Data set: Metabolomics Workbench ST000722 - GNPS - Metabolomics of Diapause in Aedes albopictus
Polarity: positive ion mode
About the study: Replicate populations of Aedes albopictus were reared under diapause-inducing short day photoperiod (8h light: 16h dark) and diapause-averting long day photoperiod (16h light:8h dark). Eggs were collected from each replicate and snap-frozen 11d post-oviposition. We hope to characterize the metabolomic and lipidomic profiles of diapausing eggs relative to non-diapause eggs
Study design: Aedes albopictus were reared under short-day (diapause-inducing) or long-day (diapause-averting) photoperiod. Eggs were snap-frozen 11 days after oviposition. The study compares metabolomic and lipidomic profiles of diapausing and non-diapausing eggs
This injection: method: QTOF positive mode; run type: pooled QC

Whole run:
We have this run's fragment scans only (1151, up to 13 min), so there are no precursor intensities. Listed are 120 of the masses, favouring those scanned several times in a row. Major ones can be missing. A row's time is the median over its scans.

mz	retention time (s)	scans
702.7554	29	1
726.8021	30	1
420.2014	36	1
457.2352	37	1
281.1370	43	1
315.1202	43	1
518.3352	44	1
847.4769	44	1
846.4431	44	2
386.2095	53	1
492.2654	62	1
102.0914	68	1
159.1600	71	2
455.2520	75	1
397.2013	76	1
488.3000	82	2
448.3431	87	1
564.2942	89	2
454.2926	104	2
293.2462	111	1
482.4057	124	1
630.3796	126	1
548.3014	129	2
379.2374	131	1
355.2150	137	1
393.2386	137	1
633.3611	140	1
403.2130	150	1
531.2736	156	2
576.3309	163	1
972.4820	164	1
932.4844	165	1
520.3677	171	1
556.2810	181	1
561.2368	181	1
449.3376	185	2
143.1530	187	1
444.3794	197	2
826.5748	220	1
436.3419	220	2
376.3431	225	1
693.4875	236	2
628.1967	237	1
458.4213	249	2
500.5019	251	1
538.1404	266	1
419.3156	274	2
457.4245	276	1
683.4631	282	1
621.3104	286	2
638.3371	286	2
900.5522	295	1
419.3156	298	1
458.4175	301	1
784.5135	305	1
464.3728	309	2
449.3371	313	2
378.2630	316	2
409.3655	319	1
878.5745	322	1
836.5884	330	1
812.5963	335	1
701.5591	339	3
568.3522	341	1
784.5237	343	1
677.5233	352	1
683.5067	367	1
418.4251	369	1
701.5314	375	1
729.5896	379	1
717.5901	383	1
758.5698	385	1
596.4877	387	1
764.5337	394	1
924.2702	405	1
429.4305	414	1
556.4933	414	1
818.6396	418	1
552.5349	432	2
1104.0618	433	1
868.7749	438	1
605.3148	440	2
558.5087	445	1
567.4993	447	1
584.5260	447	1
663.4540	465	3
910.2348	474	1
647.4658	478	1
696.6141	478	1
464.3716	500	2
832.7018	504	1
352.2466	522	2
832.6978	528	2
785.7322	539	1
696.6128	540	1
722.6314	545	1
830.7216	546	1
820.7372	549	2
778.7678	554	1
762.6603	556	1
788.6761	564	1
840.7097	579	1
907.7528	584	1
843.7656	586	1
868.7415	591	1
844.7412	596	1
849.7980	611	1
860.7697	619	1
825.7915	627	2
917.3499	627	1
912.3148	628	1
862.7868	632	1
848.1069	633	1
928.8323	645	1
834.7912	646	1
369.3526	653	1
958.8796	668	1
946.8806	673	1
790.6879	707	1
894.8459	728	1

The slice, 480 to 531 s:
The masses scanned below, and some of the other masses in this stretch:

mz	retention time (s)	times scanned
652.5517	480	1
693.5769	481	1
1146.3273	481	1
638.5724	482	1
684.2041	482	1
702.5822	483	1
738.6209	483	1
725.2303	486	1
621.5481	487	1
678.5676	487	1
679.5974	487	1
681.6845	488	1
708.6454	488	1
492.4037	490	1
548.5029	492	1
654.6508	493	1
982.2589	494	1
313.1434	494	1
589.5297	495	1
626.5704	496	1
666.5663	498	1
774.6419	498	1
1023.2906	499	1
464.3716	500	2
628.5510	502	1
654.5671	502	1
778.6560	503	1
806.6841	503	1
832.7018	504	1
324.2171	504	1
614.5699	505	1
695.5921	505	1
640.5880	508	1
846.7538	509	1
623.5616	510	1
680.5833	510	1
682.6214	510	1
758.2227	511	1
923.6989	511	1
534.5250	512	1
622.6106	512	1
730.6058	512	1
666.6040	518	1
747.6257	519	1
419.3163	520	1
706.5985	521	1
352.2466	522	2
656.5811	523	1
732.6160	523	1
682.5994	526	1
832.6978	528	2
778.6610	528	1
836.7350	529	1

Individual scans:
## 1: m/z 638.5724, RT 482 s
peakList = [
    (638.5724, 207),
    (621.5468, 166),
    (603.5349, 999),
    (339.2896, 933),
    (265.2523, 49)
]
Lipid: DG 18:1_18:1 (C39H72O5, [M+NH4]+).
Peaks:
265.2523: C18H33O+
339.2896: C21H39O3+
603.5349: C39H71O4+ loss of H2O + NH3
621.5468: C39H73O5+ loss of NH3
638.5724: precursor

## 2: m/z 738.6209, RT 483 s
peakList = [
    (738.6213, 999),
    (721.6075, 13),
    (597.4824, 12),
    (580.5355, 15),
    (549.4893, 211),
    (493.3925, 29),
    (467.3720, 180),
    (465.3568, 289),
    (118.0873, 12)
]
[M+NH4]+ of C44H80O7; a weak lead is CCCCCC=CCC=CCCCCCCCC(=O)OCC(CO)COC(=O)CCCC(=O)OC(CCCCCCCC)CCCCCCCC or something close to it.
Peaks:
465.3568: C28H49O5+
467.3720: C28H51O5+
549.4893: C35H65O4+
738.6213: precursor

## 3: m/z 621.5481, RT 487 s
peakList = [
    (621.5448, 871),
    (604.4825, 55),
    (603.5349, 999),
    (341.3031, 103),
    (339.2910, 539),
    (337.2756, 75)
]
Appears at about the same time as scan 1, and the two masses fit one molecule, C39H72O5, as [M+NH4]+ there and [M+H]+ here. Tentative: DG 18:1_18:1 (C39H72O5, [M+H]+). Belongs to diacylglycerol.
Peaks:
339.2910: C21H39O3+
603.5349: C39H71O4+ loss of H2O
621.5448: precursor

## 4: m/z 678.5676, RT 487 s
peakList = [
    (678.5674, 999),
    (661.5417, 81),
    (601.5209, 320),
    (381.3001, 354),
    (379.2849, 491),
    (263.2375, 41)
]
Ion formula probably C41H76NO6+.
Peaks:
263.2375: C18H31O+
379.2849: C23H39O4+
381.3001: C23H41O4+
601.5209: C39H69O4+ loss of C2H7NO2
661.5417: C41H73O6+ loss of NH3
678.5674: precursor

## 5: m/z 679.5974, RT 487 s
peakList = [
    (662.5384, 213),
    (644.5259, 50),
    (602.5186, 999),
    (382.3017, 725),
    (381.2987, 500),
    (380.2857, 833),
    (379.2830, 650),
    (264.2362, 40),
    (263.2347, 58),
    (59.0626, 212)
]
Ion formula probably C41H79N2O5+. This ion alone may not settle the call.

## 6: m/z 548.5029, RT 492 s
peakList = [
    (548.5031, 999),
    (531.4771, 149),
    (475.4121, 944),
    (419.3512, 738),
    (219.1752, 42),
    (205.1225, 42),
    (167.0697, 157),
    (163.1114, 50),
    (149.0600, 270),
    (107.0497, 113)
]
Composition C35H66NO3+; not identified further. Class: Fatty Acyls.
Peaks:
107.0497: C7H7O+
149.0600: C9H9O2+
163.1114: C11H15O+
167.0697: C9H11O3+
205.1225: C13H17O2+
219.1752: C15H23O+
419.3512: C27H47O3+
475.4121: C31H55O3+ loss of C4H11N
531.4771: C35H63O3+ loss of NH3
548.5031: precursor

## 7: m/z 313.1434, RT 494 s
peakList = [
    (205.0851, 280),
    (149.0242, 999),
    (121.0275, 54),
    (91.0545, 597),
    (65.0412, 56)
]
Composition C19H21O4+; not identified further.
Peaks:
91.0545: C7H7+
121.0275: C7H5O2+
149.0242: C8H5O3+
205.0851: C12H13O3+

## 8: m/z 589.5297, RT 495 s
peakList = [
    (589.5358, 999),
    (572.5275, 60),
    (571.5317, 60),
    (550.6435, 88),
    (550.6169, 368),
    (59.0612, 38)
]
Composition C37H69N2O3+; not identified further. This ion alone may not settle the call.

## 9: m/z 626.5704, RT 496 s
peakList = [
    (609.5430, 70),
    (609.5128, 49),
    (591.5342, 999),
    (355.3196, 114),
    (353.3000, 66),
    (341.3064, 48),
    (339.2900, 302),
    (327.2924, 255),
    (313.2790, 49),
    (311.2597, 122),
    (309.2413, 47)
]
Composition C38H76NO5+; not identified further. Class: Glycerolipids.
Peaks:
309.2413: C19H33O3+
327.2924: C23H37N+•
339.2900: C21H39O3+
341.3064: C21H41O3+
355.3196: C22H43O3+
591.5342: C38H71O4+ loss of H2O + NH3
609.5430: C38H73O5+ loss of NH3

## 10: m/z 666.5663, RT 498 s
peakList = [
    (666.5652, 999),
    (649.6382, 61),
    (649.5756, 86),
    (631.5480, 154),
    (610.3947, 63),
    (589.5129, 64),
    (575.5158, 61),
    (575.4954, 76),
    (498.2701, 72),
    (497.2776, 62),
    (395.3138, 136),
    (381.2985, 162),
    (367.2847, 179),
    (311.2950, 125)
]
Ion formula probably C40H76NO6+.

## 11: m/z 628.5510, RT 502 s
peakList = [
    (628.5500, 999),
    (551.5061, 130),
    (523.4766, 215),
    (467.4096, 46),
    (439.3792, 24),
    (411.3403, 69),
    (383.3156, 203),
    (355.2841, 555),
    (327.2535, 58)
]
Composition C37H74NO6+; not identified further. Class: Glycerolipids.
Peaks:
327.2535: C19H35O4+
355.2841: C21H39O4+
383.3156: C23H43O4+
439.3792: C27H51O4+
467.4096: C29H55O4+
523.4766: C36H61NO+•
551.5061: C35H67O4+ loss of C2H7NO2
628.5500: precursor

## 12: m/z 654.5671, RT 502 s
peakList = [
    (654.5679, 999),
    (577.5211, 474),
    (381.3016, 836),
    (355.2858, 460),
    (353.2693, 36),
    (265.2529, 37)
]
Ion C39H76NO6+, likely [M+NH4]+ of C39H72O6; structure open. Class: Glycerolipids.
Peaks:
265.2529: C18H33O+
353.2693: C21H37O4+
355.2858: C21H39O4+
381.3016: C23H41O4+
577.5211: C37H69O4+ loss of C2H7NO2
654.5679: precursor

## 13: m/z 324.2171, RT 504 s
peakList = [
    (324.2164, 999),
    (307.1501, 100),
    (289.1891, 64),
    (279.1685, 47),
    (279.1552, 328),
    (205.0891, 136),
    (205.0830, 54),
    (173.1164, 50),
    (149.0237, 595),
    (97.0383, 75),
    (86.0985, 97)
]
Composition C18H30NO4+; not identified further. A better scan would help confirm this.

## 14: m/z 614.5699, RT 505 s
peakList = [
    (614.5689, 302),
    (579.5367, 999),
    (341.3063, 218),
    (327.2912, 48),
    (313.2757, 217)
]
Composition C37H76NO5+; not identified further. Class: Glycerolipids.
Peaks:
313.2757: C22H35N+•
341.3063: C21H41O3+
579.5367: C37H71O4+ loss of H2O + NH3
614.5689: precursor

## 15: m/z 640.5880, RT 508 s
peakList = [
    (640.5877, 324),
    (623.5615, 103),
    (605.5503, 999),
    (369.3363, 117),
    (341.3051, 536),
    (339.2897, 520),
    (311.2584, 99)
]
[M+NH4]+ of DG 18:0_18:1, C39H74O5 (rule-based lipid annotation).
Peaks:
311.2584: C19H35O3+
339.2897: C21H39O3+
341.3051: C21H41O3+
369.3363: C23H45O3+
605.5503: C39H73O4+ loss of H2O + NH3
623.5615: C39H75O5+ loss of NH3
640.5877: precursor

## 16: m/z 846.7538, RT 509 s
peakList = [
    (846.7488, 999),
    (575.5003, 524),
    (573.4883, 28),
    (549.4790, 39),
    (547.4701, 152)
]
triacylglycerol; TG 50:3; C53H96O6; [M+NH4]+. Only the total of carbons and double bonds is known.
Peaks:
547.4701: C35H63O4+
573.4883: C37H65O4+
575.5003: C37H67O4+
846.7488: precursor

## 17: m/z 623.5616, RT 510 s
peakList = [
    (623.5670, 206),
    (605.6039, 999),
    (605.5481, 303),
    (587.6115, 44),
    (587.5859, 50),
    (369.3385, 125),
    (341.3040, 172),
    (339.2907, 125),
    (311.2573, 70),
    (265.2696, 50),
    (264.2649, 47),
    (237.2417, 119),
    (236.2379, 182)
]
Comes out with scan 15, and the two masses fit one molecule, C39H74O5, as [M+NH4]+ there and [M+H]+ here. The ion is then C39H75O5+.

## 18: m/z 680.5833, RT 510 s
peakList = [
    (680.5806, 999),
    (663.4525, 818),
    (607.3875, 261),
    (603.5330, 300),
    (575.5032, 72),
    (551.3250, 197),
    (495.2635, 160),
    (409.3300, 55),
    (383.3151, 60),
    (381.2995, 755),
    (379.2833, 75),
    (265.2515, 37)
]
Composition C41H78NO6+; not identified further.

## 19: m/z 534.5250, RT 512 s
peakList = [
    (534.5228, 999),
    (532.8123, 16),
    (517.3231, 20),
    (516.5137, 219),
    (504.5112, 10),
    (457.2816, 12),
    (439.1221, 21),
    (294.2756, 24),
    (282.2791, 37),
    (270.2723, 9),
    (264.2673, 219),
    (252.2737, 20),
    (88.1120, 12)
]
The fragments point to ceramide: Cer 18:1;O2/17:0, C35H69NO3, [M+H-H2O]+.
Peaks:
88.1120: C5H14N+
264.2673: C18H34N+
282.2791: C18H36NO+
504.5112: C34H66NO+ loss of CH2O
516.5137: C35H66NO+ loss of H2O
534.5228: precursor

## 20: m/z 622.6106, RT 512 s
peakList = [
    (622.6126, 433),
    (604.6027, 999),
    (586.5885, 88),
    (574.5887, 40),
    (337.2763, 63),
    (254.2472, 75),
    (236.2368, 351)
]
Tentatively the lipid Cer 40:1;O2 (C40H79NO3, [M+H]+).
Peaks:
236.2368: C16H30N+
254.2472: C16H32NO+
574.5887: C39H76NO+ loss of CH4O2
586.5885: C40H76NO+ loss of 2 H2O
604.6027: C40H78NO2+ loss of H2O
622.6126: precursor

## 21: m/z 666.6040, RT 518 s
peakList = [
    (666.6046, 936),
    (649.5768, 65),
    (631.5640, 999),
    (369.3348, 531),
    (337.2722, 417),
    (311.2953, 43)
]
Fragments are those of a diacylglycerol. Mass fits DG 18:2_20:0, C41H76O5, as [M+NH4]+.
Peaks:
311.2953: C20H39O2+
337.2722: C21H37O3+
369.3348: C23H45O3+
631.5640: C41H75O4+ loss of H2O + NH3
649.5768: C41H77O5+ loss of NH3
666.6046: precursor

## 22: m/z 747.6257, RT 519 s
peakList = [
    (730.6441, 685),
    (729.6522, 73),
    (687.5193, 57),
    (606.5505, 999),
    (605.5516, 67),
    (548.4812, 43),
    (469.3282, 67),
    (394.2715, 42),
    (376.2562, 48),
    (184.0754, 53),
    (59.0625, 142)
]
Ion formula probably C45H83N2O6+. This ion alone may not settle the call.

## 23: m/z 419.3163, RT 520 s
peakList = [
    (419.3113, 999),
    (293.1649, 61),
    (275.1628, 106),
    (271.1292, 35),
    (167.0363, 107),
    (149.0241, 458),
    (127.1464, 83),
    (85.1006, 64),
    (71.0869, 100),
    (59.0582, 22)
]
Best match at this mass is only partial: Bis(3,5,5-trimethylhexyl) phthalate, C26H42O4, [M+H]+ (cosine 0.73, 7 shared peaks). Formula candidates: C26H43O4+, score 0.50. Low-mass fragments fit 85.1006 C6H13+.

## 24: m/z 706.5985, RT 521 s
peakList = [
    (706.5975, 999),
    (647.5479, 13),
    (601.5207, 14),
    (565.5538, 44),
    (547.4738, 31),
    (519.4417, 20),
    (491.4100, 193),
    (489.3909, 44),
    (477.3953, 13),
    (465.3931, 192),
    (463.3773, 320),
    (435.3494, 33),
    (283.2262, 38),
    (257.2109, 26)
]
Lipid: TG 40:3 (C43H76O6, [M+NH4]+). Only the total of carbons and double bonds is known.
Peaks:
257.2109: C15H29O3+
283.2262: C17H31O3+
463.3773: C29H51O4+
465.3931: C29H53O4+
477.3953: C30H53O4+
489.3909: C31H53O4+
491.4100: C31H55O4+
519.4417: C33H59O4+
547.4738: C35H63O4+
565.5538: C37H73O3+
706.5975: precursor

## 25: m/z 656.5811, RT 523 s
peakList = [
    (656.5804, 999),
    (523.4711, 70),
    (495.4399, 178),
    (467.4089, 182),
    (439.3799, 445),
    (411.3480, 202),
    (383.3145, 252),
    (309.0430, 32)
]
Lipid: TG 36:0 (C39H74O6, [M+NH4]+).
Peaks:
383.3145: C23H43O4+
411.3480: C25H47O4+
439.3799: C27H51O4+
467.4089: C29H55O4+
495.4399: C31H59O4+
523.4711: C33H63O4+
656.5804: precursor

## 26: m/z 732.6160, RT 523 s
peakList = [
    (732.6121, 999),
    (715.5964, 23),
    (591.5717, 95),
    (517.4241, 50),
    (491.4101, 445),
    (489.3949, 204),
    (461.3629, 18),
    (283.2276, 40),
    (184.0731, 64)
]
triacylglycerol; TG 42:4; C45H78O6; [M+NH4]+.
Peaks:
283.2276: C17H31O3+
461.3629: C29H49O4+
489.3949: C31H53O4+
491.4101: C31H55O4+
517.4241: C33H57O4+
591.5717: C39H75O3+
732.6121: precursor

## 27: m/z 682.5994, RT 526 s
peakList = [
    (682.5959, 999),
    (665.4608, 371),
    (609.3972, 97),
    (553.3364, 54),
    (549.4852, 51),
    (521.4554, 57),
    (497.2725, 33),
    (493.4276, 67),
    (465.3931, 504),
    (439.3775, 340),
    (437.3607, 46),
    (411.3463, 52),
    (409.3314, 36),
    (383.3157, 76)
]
[M+NH4]+ of TG 38:1, C41H76O6 (rule-based lipid annotation).
Peaks:
383.3157: C23H43O4+
409.3314: C25H45O4+
411.3463: C25H47O4+
437.3607: C27H49O4+
439.3775: C27H51O4+
465.3931: C29H53O4+
493.4276: C31H57O4+
521.4554: C33H61O4+
549.4852: C35H65O4+
682.5959: precursor

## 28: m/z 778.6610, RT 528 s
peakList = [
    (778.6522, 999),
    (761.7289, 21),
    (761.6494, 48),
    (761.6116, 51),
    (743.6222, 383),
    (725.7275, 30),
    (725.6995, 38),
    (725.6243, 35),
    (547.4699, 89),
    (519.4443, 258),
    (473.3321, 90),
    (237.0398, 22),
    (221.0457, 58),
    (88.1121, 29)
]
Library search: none. Formula: undetermined. Precursor loses H2O + NH3 to 743.6222. Low-mass fragments fit 88.1121 C5H14N+.

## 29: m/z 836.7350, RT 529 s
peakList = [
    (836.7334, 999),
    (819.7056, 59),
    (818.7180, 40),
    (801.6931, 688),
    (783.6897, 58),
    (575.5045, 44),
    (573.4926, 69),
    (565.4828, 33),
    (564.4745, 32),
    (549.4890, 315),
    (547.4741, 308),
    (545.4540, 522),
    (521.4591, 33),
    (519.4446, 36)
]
Ion formula probably C51H98NO7+.
Peaks:
521.4591: C33H61O4+
547.4741: C35H63O4+
549.4890: C35H65O4+
565.4828: C35H65O5+
575.5045: C37H67O4+
783.6897: C51H91O5+ loss of 2 H2O + NH3
801.6931: C51H93O6+ loss of H2O + NH3
818.7180: C51H96NO6+ loss of H2O
819.7056: C51H95O7+ loss of NH3
836.7334: precursor

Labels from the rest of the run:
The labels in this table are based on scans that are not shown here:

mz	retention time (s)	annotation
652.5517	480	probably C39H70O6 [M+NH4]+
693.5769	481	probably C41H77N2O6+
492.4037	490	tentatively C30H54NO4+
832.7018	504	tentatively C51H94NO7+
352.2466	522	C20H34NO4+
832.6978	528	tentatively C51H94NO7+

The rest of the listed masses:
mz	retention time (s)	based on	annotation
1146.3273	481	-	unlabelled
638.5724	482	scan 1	DG 18:1_18:1, C39H72O5 [M+NH4]+
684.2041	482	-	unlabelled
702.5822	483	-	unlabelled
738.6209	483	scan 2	tentatively CCCCCC=CCC=CCCCCCCCC(=O)OCC(CO)COC(=O)CCCC(=O)OC(CCCCCCCC)CCCCCCCC or an isomer, C44H80O7 [M+NH4]+
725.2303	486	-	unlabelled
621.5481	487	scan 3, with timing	probably [M+H]+ of the molecule that gives 638.5724 (DG 18:1_18:1)
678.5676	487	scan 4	tentatively C41H76NO6+
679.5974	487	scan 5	tentatively C41H79N2O5+
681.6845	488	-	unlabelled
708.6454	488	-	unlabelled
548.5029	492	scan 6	C35H66NO3+
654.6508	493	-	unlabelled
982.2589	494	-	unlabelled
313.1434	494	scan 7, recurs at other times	C19H21O4+ (perhaps background, or a peak's tail)
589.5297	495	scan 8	probably C37H69N2O3+
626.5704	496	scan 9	C38H76NO5+
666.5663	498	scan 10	tentatively C40H76NO6+
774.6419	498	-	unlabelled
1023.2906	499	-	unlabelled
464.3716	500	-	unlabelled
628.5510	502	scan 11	C37H74NO6+
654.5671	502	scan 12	probably C39H72O6 [M+NH4]+
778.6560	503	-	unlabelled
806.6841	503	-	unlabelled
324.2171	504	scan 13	probably C18H30NO4+
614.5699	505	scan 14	C37H76NO5+
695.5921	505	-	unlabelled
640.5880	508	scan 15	DG 18:0_18:1, C39H74O5 [M+NH4]+
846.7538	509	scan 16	TG 50:3, C53H96O6 [M+NH4]+
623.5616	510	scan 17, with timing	probably [M+H]+ of the molecule that gives 640.5880 (DG 18:0_18:1)
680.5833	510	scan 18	probably C41H78NO6+
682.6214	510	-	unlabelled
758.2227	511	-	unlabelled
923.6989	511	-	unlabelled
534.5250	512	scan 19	Cer 18:1;O2/17:0, C35H69NO3 [M+H-H2O]+
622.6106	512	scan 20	tentatively Cer 40:1;O2, C40H79NO3 [M+H]+
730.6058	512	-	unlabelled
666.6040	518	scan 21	DG 18:2_20:0, C41H76O5 [M+NH4]+
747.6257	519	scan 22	tentatively C45H83N2O6+
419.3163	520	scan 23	unlabelled
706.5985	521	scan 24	TG 40:3, C43H76O6 [M+NH4]+
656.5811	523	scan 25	TG 36:0, C39H74O6 [M+NH4]+
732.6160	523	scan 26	TG 42:4, C45H78O6 [M+NH4]+
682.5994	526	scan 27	TG 38:1, C41H76O6 [M+NH4]+
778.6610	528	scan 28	unlabelled
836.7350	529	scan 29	tentatively C51H98NO7+

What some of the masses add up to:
- At 482 s, 2 masses probably come from one molecule, DG 18:1_18:1 (C39H72O5): 638.5724 [M+NH4]+ and 621.5481 [M+H]+.
- At 508 s, 2 masses probably come from one molecule, DG 18:0_18:1 (C39H74O5): 640.5880 [M+NH4]+ and 623.5616 [M+H]+.